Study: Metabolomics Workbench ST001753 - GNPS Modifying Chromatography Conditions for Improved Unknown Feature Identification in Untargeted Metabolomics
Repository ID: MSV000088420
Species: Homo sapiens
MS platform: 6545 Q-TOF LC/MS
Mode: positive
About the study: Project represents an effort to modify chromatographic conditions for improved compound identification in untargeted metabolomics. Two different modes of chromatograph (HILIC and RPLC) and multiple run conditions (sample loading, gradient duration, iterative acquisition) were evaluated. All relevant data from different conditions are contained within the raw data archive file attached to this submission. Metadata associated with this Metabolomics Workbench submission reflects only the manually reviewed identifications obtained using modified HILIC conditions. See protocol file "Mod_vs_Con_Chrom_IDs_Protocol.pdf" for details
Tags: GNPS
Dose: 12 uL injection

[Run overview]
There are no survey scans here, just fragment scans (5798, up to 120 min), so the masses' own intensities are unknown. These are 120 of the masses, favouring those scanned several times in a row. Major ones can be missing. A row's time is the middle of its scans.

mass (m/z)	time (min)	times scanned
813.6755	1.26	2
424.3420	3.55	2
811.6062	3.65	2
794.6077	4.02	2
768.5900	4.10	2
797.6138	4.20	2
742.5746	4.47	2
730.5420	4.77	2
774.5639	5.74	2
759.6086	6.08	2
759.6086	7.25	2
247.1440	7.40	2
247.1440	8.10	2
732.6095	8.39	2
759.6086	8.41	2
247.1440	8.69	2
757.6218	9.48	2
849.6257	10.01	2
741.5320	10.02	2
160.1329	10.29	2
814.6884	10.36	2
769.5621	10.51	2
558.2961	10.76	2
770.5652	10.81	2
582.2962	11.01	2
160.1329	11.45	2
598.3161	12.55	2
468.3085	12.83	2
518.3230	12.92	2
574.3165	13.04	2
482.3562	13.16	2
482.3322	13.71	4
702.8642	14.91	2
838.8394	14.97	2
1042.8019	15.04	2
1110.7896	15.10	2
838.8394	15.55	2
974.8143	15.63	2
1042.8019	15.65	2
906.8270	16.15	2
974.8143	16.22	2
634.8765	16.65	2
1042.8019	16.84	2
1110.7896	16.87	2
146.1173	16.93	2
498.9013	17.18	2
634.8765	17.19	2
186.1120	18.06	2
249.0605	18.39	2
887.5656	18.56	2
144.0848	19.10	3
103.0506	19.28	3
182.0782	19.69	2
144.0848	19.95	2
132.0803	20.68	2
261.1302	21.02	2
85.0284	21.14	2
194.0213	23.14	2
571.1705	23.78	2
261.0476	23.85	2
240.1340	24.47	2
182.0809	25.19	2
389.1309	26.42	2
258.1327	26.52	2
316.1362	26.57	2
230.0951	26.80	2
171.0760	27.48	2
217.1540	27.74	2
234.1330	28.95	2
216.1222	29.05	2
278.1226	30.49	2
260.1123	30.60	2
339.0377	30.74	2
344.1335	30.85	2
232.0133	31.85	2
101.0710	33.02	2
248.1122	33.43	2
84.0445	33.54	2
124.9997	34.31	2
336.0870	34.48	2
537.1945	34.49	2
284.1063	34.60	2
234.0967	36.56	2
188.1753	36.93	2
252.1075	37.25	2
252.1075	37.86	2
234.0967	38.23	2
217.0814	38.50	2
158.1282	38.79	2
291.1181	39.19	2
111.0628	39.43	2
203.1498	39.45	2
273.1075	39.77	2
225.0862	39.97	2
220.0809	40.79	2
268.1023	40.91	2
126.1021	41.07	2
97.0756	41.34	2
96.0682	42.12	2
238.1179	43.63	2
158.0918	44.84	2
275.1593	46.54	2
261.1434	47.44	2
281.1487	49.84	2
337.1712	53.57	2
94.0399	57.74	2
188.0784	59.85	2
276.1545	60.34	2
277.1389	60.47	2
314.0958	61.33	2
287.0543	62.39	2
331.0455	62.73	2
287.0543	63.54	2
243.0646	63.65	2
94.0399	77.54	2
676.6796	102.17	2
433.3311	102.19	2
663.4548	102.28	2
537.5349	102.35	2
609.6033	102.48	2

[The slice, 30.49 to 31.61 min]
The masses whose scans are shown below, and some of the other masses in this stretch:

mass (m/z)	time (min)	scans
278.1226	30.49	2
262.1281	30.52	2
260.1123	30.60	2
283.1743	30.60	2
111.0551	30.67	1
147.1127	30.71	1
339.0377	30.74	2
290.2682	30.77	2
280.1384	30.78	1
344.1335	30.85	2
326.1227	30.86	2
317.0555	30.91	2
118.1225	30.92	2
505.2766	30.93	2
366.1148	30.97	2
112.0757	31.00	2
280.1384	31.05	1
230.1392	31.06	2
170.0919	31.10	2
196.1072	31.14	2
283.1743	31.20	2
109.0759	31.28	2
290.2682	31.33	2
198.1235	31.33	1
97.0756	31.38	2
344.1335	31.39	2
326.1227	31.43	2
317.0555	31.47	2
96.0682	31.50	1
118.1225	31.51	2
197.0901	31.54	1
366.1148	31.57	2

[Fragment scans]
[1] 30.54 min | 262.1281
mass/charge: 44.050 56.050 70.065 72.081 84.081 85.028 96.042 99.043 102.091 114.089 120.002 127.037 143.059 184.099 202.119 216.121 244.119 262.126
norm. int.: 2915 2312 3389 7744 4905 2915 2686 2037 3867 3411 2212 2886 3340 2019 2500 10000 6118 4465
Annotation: Best ion formula, uncertain: C11H20NO6+. Class: Carboxylic acids and derivatives.
Peaks: 44.050: C2H6N+ | 56.050: C3H6N+ | 70.065: C4H8N+ | 72.081: C4H10N+ | 84.081: C5H10N+ | 85.028: C4H5O2+ | 102.091: C5H12NO+ | 244.119: C11H18NO5+ (H2O lost) | 262.126: C11H20NO6+ (precursor)

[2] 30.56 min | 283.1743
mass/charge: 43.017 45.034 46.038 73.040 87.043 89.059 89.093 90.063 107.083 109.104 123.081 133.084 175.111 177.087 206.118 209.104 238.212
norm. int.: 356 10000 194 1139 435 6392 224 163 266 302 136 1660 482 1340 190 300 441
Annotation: [M+H]+ of C12H26O7; best candidate, uncertain: Hexaethylene glycol, OCCOCCOCCOCCOCCOCCO. The call may need more than this one scan.
Peaks: 45.034: C2H5O+ | 89.059: C4H9O2+
Ranked candidates for C12H26O7 [M+H]+: Hexaethylene glycol, OCCOCCOCCOCCOCCOCCO (0.52) | not listed (0.48)

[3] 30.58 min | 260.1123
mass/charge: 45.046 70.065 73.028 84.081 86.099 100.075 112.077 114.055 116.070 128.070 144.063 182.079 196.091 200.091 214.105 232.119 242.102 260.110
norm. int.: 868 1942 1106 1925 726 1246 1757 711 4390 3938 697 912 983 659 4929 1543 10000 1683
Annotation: Ion formula C11H18NO6+; adduct and structure open. Class: Carboxylic acids and derivatives.
Peaks: 70.065: C4H8N+ | 73.028: C3H5O2+ | 84.081: C5H10N+ | 100.075: C5H10NO+ | 112.077: C6H10NO+ | 114.055: C5H8NO2+ | 116.070: C5H10NO2+ | 128.070: C6H10NO2+ | 200.091: C9H14NO4+ (C2H4O2 lost) | 232.119: C10H18NO5+ (CO lost) | 242.102: C11H16NO5+ (H2O lost) | 260.110: C11H18NO6+ (precursor)
Ranked candidates for C11H19NO7 [M+H-H2O]+: O=C(CN1CCCC1C(=O)O)C(O)C(O)C(O)CO (0.34) | N-(1-Deoxy-1-fructosyl)proline, O=C(O)C1CCCN1CC1(O)OC(CO)C(O)C1O (0.08) | not listed (0.58)

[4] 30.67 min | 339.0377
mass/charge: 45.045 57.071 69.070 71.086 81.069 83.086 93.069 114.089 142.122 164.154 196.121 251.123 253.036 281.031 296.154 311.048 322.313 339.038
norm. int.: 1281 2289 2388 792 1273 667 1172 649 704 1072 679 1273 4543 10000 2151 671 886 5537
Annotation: Small ions: 83.086 C6H11+, 81.069 C6H9+, 71.086 C5H11+, 69.070 C5H9+, 57.071 C4H9+. No formula scored well. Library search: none.

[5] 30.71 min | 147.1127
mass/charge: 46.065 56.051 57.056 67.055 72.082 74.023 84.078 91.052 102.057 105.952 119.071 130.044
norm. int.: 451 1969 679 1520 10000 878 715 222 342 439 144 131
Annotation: Ion formula C6H15N2O2+; adduct and structure open. Class: Carboxylic acids and derivatives.
Peaks: 46.065: C2H8N+ | 67.055: C5H7+ | 72.082: C4H10N+ (C2H5NO2 lost) | 74.023: C2H4NO2+ (C4H11N lost)

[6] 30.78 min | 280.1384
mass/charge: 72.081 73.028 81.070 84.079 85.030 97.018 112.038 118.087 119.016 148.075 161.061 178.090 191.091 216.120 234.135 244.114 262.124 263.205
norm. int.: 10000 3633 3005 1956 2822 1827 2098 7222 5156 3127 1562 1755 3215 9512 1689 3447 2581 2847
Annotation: C11H22NO7+; most likely C11H21NO7 as [M+H]+. No structure assigned. Class: Carboxylic acids and derivatives.
Peaks: 72.081: C4H10N+ | 73.028: C3H5O2+ | 81.070: C6H9+ | 112.038: C5H6NO2+ | 118.087: C5H12NO2+ | 148.075: C9H10NO+ | 191.091: C8H15O5+ (C3H7NO2 lost) | 234.135: C10H20NO5+ (CH2O2 lost)
Ranked candidates for C11H21NO7 [M+H]+: N-(1-Deoxy-1-fructosyl)valine, CC(C)C(NCC1(O)OC(CO)C(O)C1O)C(=O)O (0.15) | Fructosyl valine, CC(C)C(NC1(CO)OC(CO)C(O)C1O)C(=O)O (0.15) | CC(C)C(NCC(=O)C(O)C(O)C(O)CO)C(=O)O (0.11) | N-(1-deoxy-fructopyranos-1-yl)-valine betaine, CC(C)C(NCC1(O)OCC(O)C(O)C1O)C(=O)O (0.08) | not listed (0.51)

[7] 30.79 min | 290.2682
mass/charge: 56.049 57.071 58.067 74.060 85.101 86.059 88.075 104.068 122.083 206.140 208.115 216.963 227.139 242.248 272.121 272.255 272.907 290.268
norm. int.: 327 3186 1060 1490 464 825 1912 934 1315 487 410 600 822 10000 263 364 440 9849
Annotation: [M+H]+ of C16H35NO3; a weak lead is N,N-bis(2-hydroxyethyl)dodecan-1-amine oxide, CCCCCCCCCCCC[N+]([O-])(CCO)CCO or something close to it. Class: Organonitrogen compounds.
Peaks: 57.071: C4H9+ | 74.060: C3H8NO+ | 85.101: C6H13+ | 86.059: C4H8NO+ | 88.075: C4H10NO+ | 242.248: C15H32NO+ (CH4O2 lost) | 290.268: C16H36NO3+ (precursor)
Ranked candidates for C16H35NO3 [M+H]+: N,N-bis(2-hydroxyethyl)dodecan-1-amine oxide, CCCCCCCCCCCC[N+]([O-])(CCO)CCO (0.30) | not listed (0.70)

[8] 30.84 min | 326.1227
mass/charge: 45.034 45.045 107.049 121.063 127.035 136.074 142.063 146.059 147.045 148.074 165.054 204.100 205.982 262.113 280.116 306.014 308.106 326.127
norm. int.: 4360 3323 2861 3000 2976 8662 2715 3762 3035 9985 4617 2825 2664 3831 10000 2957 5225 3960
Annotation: C15H20NO7+; most likely C15H19NO7 as [M+H]+. No structure assigned. Class: Carboxylic acids and derivatives.
Peaks: 45.034: C2H5O+ | 107.049: C7H7O+ | 146.059: C9H8NO+ | 165.054: C9H9O3+ | 280.116: C14H18NO5+ (CH2O2 lost) | 326.127: C15H20NO7+ (precursor)

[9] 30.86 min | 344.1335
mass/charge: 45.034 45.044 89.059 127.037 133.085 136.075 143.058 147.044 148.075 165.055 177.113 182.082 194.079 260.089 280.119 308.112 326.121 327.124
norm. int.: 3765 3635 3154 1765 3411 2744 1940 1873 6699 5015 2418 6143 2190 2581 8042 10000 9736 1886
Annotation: Likely N-Fructosyl tyrosine, O=C(O)C(Cc1ccc(O)cc1)NCC1(O)OC(CO)C(O)C1O or a close isomer (C15H21NO8, [M+H]+). Class: Carboxylic acids and derivatives.
Peaks: 45.034: C2H5O+ | 89.059: C4H9O2+ | 136.075: C8H10NO+ | 147.044: C9H7O2+ | 148.075: C9H10NO+ | 165.055: C9H9O3+ | 177.113: C8H17O4+ | 260.089: C11H16O7+• | 280.119: C14H18NO5+ (CH2O2 + H2O lost) | 308.112: C15H18NO6+ (2 H2O lost) | 326.121: C15H20NO7+ (H2O lost)
Ranked candidates for C15H21NO8 [M+H]+: N-Fructosyl tyrosine, O=C(O)C(Cc1ccc(O)cc1)NCC1(O)OC(CO)C(O)C1O (0.29) | N-(1-deoxy-fructopyranos-1-yl)-tyrosine betaine, O=C(O)C(Cc1ccc(O)cc1)NCC1(O)OCC(O)C(O)C1O (0.13) | O=C(O)C(Cc1ccc(O)cc1)NCC(=O)C(O)C(O)C(O)CO (0.04) | O=C(O)C(Cc1ccc(O)cc1)NC1(CO)OC(CO)C(O)C1O (0.03) | not listed (0.51)

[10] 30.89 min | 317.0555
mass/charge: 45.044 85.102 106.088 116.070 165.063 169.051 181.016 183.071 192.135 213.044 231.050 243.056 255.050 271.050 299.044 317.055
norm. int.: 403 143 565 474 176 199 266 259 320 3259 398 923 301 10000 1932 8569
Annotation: Mass differences fit H2O to 299.044, CH2O2 to 271.050. Tentative formulas, best first: C10H13N4O6S+ 0.15. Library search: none.

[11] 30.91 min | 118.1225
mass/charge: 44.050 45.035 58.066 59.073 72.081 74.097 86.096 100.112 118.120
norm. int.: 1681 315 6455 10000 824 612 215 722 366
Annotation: [M+H]+ of C6H15NO, probably N,N-Diethylethanolamine, CCN(CC)CCO. Class: Organonitrogen compounds.
Peaks: 44.050: C2H6N+ (C4H10O lost) | 58.066: C3H8N+ (C3H8O lost) | 72.081: C4H10N+ (C2H6O lost) | 74.097: C4H12N+ (C2H4O lost) | 100.112: C6H14N+ (H2O lost)
Ranked candidates for C6H15NO [M+H]+: N,N-Diethylethanolamine, CCN(CC)CCO (0.80) | not listed (0.20)

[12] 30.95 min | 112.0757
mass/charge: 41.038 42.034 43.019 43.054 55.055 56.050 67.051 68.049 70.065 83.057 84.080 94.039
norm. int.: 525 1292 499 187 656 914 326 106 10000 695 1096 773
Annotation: Ion formula C6H10NO+; adduct and structure open.
Peaks: 41.038: C3H5+ (C3H5NO lost) | 42.034: C2H4N+ (C4H6O lost) | 55.055: C4H7+ (C2H3NO lost) | 56.050: C3H6N+ (C3H4O lost) | 70.065: C4H8N+ (C2H2O lost) | 84.080: C5H10N+ (CO lost)

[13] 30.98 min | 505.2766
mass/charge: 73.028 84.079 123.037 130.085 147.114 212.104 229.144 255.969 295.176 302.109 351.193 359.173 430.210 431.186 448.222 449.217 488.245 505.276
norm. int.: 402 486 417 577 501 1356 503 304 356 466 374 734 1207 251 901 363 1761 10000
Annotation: Best ion formula, uncertain: C24H37N6O6+.
Peaks: 73.028: C3H5O2+ | 295.176: C14H23N4O3+ | 302.109: C10H16N5O6+ | 430.210: C21H28N5O5+ (C3H9NO lost) | 505.276: C24H37N6O6+ (precursor)

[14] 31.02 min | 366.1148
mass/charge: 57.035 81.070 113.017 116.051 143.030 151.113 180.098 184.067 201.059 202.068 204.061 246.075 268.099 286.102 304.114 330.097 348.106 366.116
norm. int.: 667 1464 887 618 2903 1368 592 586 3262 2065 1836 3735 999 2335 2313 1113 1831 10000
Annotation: Best ion formula, uncertain: C15H21NNaO8+. This scan alone may not settle the call.
Peaks: 81.070: C6H9+ | 202.068: C6H13NNaO5+ | 246.075: C13H12NO4+ | 304.114: C14H19NNaO5+ (CH2O3 lost) | 348.106: C15H19NNaO7+ (H2O lost) | 366.116: C15H21NNaO8+ (precursor)

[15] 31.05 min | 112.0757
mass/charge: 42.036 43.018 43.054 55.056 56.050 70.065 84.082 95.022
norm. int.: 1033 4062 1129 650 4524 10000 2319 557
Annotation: C6H10NO+; most likely C6H9NO as [M+H]+. No structure assigned.
Peaks: 43.018: C2H3O+ (C4H7N lost) | 43.054: C3H7+ (C3H3NO lost) | 56.050: C3H6N+ (C3H4O lost) | 70.065: C4H8N+ (C2H2O lost)
Ranked candidates for C6H9NO [M+H]+: N-methyl-N-prop-2-ynylacetamide, C#CCN(C)C(C)=O (0.12) | not listed (0.88)

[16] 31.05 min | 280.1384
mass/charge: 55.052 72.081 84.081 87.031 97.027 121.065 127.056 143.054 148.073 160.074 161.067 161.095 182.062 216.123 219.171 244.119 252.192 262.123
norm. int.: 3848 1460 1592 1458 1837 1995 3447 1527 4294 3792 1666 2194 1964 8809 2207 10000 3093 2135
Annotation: Best ion formula, uncertain: C11H22NO7+. Another ion of the same compound would help confirm this.
Peaks: 72.081: C4H10N+ | 84.081: C5H10N+ | 121.065: C8H9O+ | 216.123: C10H18NO4+ (CH2O2 + H2O lost) | 244.119: C11H18NO5+ (2 H2O lost)

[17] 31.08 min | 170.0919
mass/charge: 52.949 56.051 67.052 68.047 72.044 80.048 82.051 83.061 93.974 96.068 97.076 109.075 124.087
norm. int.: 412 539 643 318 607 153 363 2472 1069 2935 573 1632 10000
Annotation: [M+H]+ of C7H11N3O2, probably 1-Methyl-L-histidine, Cn1cnc(CC(N)C(=O)O)c1. Class: Carboxylic acids and derivatives.
Peaks: 72.044: C3H6NO+ (C4H6N2O lost) | 83.061: C4H7N2+ (C3H5NO2 lost) | 97.076: C5H9N2+ (C2H3NO2 lost) | 109.075: C6H9N2+ (CH3NO2 lost) | 124.087: C6H10N3+ (CH2O2 lost)
Ranked candidates for C7H11N3O2 [M+H]+: 1-Methyl-L-histidine, Cn1cnc(CC(N)C(=O)O)c1 (0.86) | not listed (0.14)

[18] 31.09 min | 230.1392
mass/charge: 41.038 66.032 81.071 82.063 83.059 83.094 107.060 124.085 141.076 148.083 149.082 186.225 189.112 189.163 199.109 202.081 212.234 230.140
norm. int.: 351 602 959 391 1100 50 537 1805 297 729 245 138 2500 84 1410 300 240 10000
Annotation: Best ion formula, uncertain: C12H16N5+. This scan alone may not settle the call.

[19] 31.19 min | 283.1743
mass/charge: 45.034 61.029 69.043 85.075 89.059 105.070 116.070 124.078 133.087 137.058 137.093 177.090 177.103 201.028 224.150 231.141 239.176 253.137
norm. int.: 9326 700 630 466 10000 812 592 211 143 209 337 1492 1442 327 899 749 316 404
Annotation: Tentative formulas, best first: C12H27O7+ 0.50. Top candidate: [M+H]+ of C12H26O7. If C12H27O7+: assigned ions: 105.070 C8H9+, 89.059 C4H9O2+, 61.029 C2H5O2+, 45.034 C2H5O+. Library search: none.

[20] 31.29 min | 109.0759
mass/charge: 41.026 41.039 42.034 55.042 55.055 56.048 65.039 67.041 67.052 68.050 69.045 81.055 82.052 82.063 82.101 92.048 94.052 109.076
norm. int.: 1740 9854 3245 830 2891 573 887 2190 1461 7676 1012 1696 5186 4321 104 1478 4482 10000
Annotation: Ion formula C6H9N2+; adduct and structure open.
Peaks: 41.039: C3H5+ (C3H4N2 lost) | 42.034: C2H4N+ (C4H5N lost) | 55.055: C4H7+ (C2H2N2 lost) | 65.039: C5H5+ (CH4N2 lost) | 68.050: C4H6N+ (C2H3N lost) | 69.045: C3H5N2+ (C3H4 lost) | 94.052: C5H6N2+• | 109.076: C6H9N2+ (precursor)

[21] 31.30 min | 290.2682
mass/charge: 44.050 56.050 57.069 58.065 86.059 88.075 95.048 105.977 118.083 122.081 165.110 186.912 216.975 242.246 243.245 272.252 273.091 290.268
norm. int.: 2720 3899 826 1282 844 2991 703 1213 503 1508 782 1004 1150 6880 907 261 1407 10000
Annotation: Best ion formula, uncertain: C16H36NO3+.
Peaks: 44.050: C2H6N+ | 56.050: C3H6N+ | 57.069: C4H9+ | 58.065: C3H8N+ | 86.059: C4H8NO+ | 88.075: C4H10NO+ | 95.048: C6H7O+ | 122.081: C4H12NO3+ | 242.246: C15H32NO+ (CH4O2 lost) | 290.268: C16H36NO3+ (precursor)
Ranked candidates for C16H35NO3 [M+H]+: N,N-bis(2-hydroxyethyl)dodecan-1-amine oxide, CCCCCCCCCCCC[N+]([O-])(CCO)CCO (0.55) | not listed (0.45)

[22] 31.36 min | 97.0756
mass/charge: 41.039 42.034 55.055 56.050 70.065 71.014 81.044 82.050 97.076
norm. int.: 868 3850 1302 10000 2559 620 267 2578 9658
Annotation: Ion formula C5H9N2+; adduct and structure open. Class: Azoles.
Peaks: 41.039: C3H5+ (C2H4N2 lost) | 42.034: C2H4N+ (C3H5N lost) | 55.055: C4H7+ (CH2N2 lost) | 56.050: C3H6N+ (C2H3N lost) | 70.065: C4H8N+ (HCN lost) | 97.076: C5H9N2+ (precursor)

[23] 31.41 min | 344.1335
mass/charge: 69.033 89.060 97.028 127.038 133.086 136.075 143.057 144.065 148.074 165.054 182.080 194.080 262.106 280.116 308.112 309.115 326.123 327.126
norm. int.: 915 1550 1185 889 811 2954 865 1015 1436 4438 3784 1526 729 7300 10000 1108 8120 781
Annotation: Likely N-Fructosyl tyrosine, O=C(O)C(Cc1ccc(O)cc1)NCC1(O)OC(CO)C(O)C1O or a close isomer (C15H21NO8, [M+H]+).
Peaks: 69.033: C4H5O+ | 89.060: C4H9O2+ | 97.028: C5H5O2+ | 127.038: C6H7O3+ | 133.086: C6H13O3+ | 136.075: C8H10NO+ | 144.065: C6H10NO3+ | 165.054: C9H9O3+ | 182.080: C9H12NO3+ | 194.080: C10H12NO3+ | 262.106: C14H16NO4+ | 280.116: C14H18NO5+ (CH2O2 + H2O lost) | 308.112: C15H18NO6+ (2 H2O lost) | 326.123: C15H20NO7+ (H2O lost)
Ranked candidates for C15H21NO8 [M+H]+: N-Fructosyl tyrosine, O=C(O)C(Cc1ccc(O)cc1)NCC1(O)OC(CO)C(O)C1O (0.26) | N-(1-deoxy-fructopyranos-1-yl)-tyrosine betaine, O=C(O)C(Cc1ccc(O)cc1)NCC1(O)OCC(O)C(O)C1O (0.15) | O=C(O)C(Cc1ccc(O)cc1)NCC(=O)C(O)C(O)C(O)CO (0.03) | not listed (0.56)

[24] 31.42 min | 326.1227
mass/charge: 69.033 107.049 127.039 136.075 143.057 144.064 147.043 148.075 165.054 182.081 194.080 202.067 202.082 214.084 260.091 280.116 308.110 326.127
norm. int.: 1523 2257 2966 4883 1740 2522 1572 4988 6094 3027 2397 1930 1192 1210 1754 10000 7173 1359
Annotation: Elutes with scan 23, and the two masses fit one molecule, C15H21NO8, as [M+H]+ there and [M+H-H2O]+ here. That would make the ion C15H20NO7+.
Peaks: 69.033: C4H5O+ | 107.049: C7H7O+ | 127.039: C6H7O3+ | 136.075: C8H10NO+ | 147.043: C9H7O2+ | 148.075: C9H10NO+ | 165.054: C9H9O3+ | 182.081: C9H12NO3+ | 194.080: C10H12NO3+ | 214.084: C10H14O5+• | 260.091: C14H14NO4+ | 326.127: C15H20NO7+ (precursor)

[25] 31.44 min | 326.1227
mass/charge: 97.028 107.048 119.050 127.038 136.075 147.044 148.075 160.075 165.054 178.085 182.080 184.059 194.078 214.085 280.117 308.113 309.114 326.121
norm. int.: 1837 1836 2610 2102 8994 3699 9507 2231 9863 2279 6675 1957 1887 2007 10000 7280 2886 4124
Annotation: Comes out with scan 23, and together they fit one molecule, C15H21NO8, as [M+H]+ there and [M+H-H2O]+ here. The ion is then C15H20NO7+.
Peaks: 97.028: C5H5O2+ | 107.048: C7H7O+ | 119.050: C8H7O+ | 136.075: C8H10NO+ | 147.044: C9H7O2+ | 148.075: C9H10NO+ | 160.075: C10H10NO+ | 165.054: C9H9O3+ | 178.085: C10H12NO2+ | 182.080: C9H12NO3+ | 214.085: C13H12NO2+ | 280.117: C14H18NO5+ (CH2O2 lost) | 308.113: C15H18NO6+ (H2O lost) | 326.121: C15H20NO7+ (precursor)

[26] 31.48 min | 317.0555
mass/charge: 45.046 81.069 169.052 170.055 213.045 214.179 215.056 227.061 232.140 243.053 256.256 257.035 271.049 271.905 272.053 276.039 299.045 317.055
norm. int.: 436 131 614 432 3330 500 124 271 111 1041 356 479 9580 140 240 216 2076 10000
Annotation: Mass differences fit H2O to 299.045, CH2O2 to 271.049. Tentative formulas, best first: C10H13N4O6S+ 0.19; C13H14N2NaO4S+ 0.11. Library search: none.

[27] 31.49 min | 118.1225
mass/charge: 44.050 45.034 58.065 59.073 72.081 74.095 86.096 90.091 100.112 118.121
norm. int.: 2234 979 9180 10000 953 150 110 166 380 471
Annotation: [M+H]+ of C6H15NO, probably N,N-Diethylethanolamine, CCN(CC)CCO. Class: Organonitrogen compounds.
Peaks: 44.050: C2H6N+ (C4H10O lost) | 45.034: C2H5O+ (C4H11N lost) | 58.065: C3H8N+ (C3H8O lost) | 72.081: C4H10N+ (C2H6O lost)
Ranked candidates for C6H15NO [M+H]+: N,N-Diethylethanolamine, CCN(CC)CCO (0.80) | not listed (0.20)

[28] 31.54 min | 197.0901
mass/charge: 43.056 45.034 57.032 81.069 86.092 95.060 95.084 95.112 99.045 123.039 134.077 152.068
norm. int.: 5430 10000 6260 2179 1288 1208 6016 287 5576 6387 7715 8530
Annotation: Mass differences fit CH3NO to 152.068. Small ions: 95.060 C5H7N2+, 81.069 C6H9+, 45.034 C2H5O+. No formula scored well. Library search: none.

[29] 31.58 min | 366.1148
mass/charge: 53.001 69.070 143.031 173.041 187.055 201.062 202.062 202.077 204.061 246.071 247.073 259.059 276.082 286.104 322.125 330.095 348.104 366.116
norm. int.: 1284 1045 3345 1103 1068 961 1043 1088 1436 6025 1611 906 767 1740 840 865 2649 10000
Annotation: Best ion formula, uncertain: C15H21NNaO8+. This scan alone may not settle the call.
Peaks: 53.001: CH2NaO+ | 69.070: C5H9+ | 143.031: C4H8NaO4+ | 173.041: C5H10NaO5+ | 286.104: C14H17NNaO4+ (CH4O4 lost) | 322.125: C14H21NNaO6+ (CO2 lost) | 348.104: C15H19NNaO7+ (H2O lost) | 366.116: C15H21NNaO8+ (precursor)

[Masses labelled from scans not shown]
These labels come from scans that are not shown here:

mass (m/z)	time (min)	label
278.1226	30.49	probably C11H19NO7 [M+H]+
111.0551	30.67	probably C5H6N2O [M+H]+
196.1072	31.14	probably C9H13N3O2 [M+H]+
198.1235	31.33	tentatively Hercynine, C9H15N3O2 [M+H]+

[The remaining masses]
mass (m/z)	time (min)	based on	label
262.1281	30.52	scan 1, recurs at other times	tentatively C11H20NO6+ (perhaps background, or a peak's tail)
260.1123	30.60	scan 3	C11H18NO6+
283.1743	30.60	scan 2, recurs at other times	tentatively Hexaethylene glycol, C12H26O7 [M+H]+, usually a lab contaminant (perhaps background, or a peak's tail)
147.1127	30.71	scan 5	C6H15N2O2+
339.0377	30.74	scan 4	unassigned
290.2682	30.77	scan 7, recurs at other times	tentatively N,N-bis(2-hydroxyethyl)dodecan-1-amine oxide or an isomer, C16H35NO3 [M+H]+, usually a lab contaminant (perhaps background, or a peak's tail)
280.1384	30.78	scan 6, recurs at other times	probably C11H21NO7 [M+H]+ (perhaps background, or a peak's tail)
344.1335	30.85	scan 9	likely N-Fructosyl tyrosine or an isomer, C15H21NO8 [M+H]+
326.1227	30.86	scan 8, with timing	probably [M+H-H2O]+ of the molecule that gives 344.1335 (likely N-Fructosyl tyrosine or an isomer)
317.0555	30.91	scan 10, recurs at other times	unassigned (perhaps background, or a peak's tail)
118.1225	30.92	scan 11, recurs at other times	likely N,N-Diethylethanolamine, C6H15NO [M+H]+, usually a lab contaminant (perhaps background, or a peak's tail)
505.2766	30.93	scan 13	tentatively C24H37N6O6+
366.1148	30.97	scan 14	tentatively C15H21NNaO8+
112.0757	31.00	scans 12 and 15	probably C6H9NO [M+H]+
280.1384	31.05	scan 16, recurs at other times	tentatively C11H22NO7+ (perhaps background, or a peak's tail)
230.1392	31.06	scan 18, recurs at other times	tentatively C12H16N5+ (perhaps background, or a peak's tail)
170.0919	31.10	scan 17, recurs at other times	likely 1-Methyl-L-histidine, C7H11N3O2 [M+H]+ (perhaps background, or a peak's tail)
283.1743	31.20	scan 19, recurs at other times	unassigned (perhaps background, or a peak's tail)
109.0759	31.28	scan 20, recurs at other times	C6H9N2+ (perhaps background, or a peak's tail)
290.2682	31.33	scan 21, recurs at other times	tentatively C16H36NO3+ (perhaps background, or a peak's tail)
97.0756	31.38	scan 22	C5H9N2+
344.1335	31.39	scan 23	likely N-Fructosyl tyrosine or an isomer, C15H21NO8 [M+H]+
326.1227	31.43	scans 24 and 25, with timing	probably [M+H-H2O]+ of the molecule that gives 344.1335 (likely N-Fructosyl tyrosine or an isomer)
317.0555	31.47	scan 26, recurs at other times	unassigned (perhaps background, or a peak's tail)
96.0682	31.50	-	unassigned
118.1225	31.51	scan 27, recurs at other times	likely N,N-Diethylethanolamine, C6H15NO [M+H]+, usually a lab contaminant (perhaps background, or a peak's tail)
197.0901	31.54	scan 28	unassigned
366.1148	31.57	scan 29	tentatively C15H21NNaO8+

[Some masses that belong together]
- At 30.85 min, 2 masses probably come from one molecule, likely N-Fructosyl tyrosine or an isomer (C15H21NO8): 344.1335 [M+H]+ and 326.1227 [M+H-H2O]+.
- At 31.39 min, 2 masses probably come from one molecule, likely N-Fructosyl tyrosine or an isomer (C15H21NO8): 344.1335 [M+H]+ and 326.1227 [M+H-H2O]+.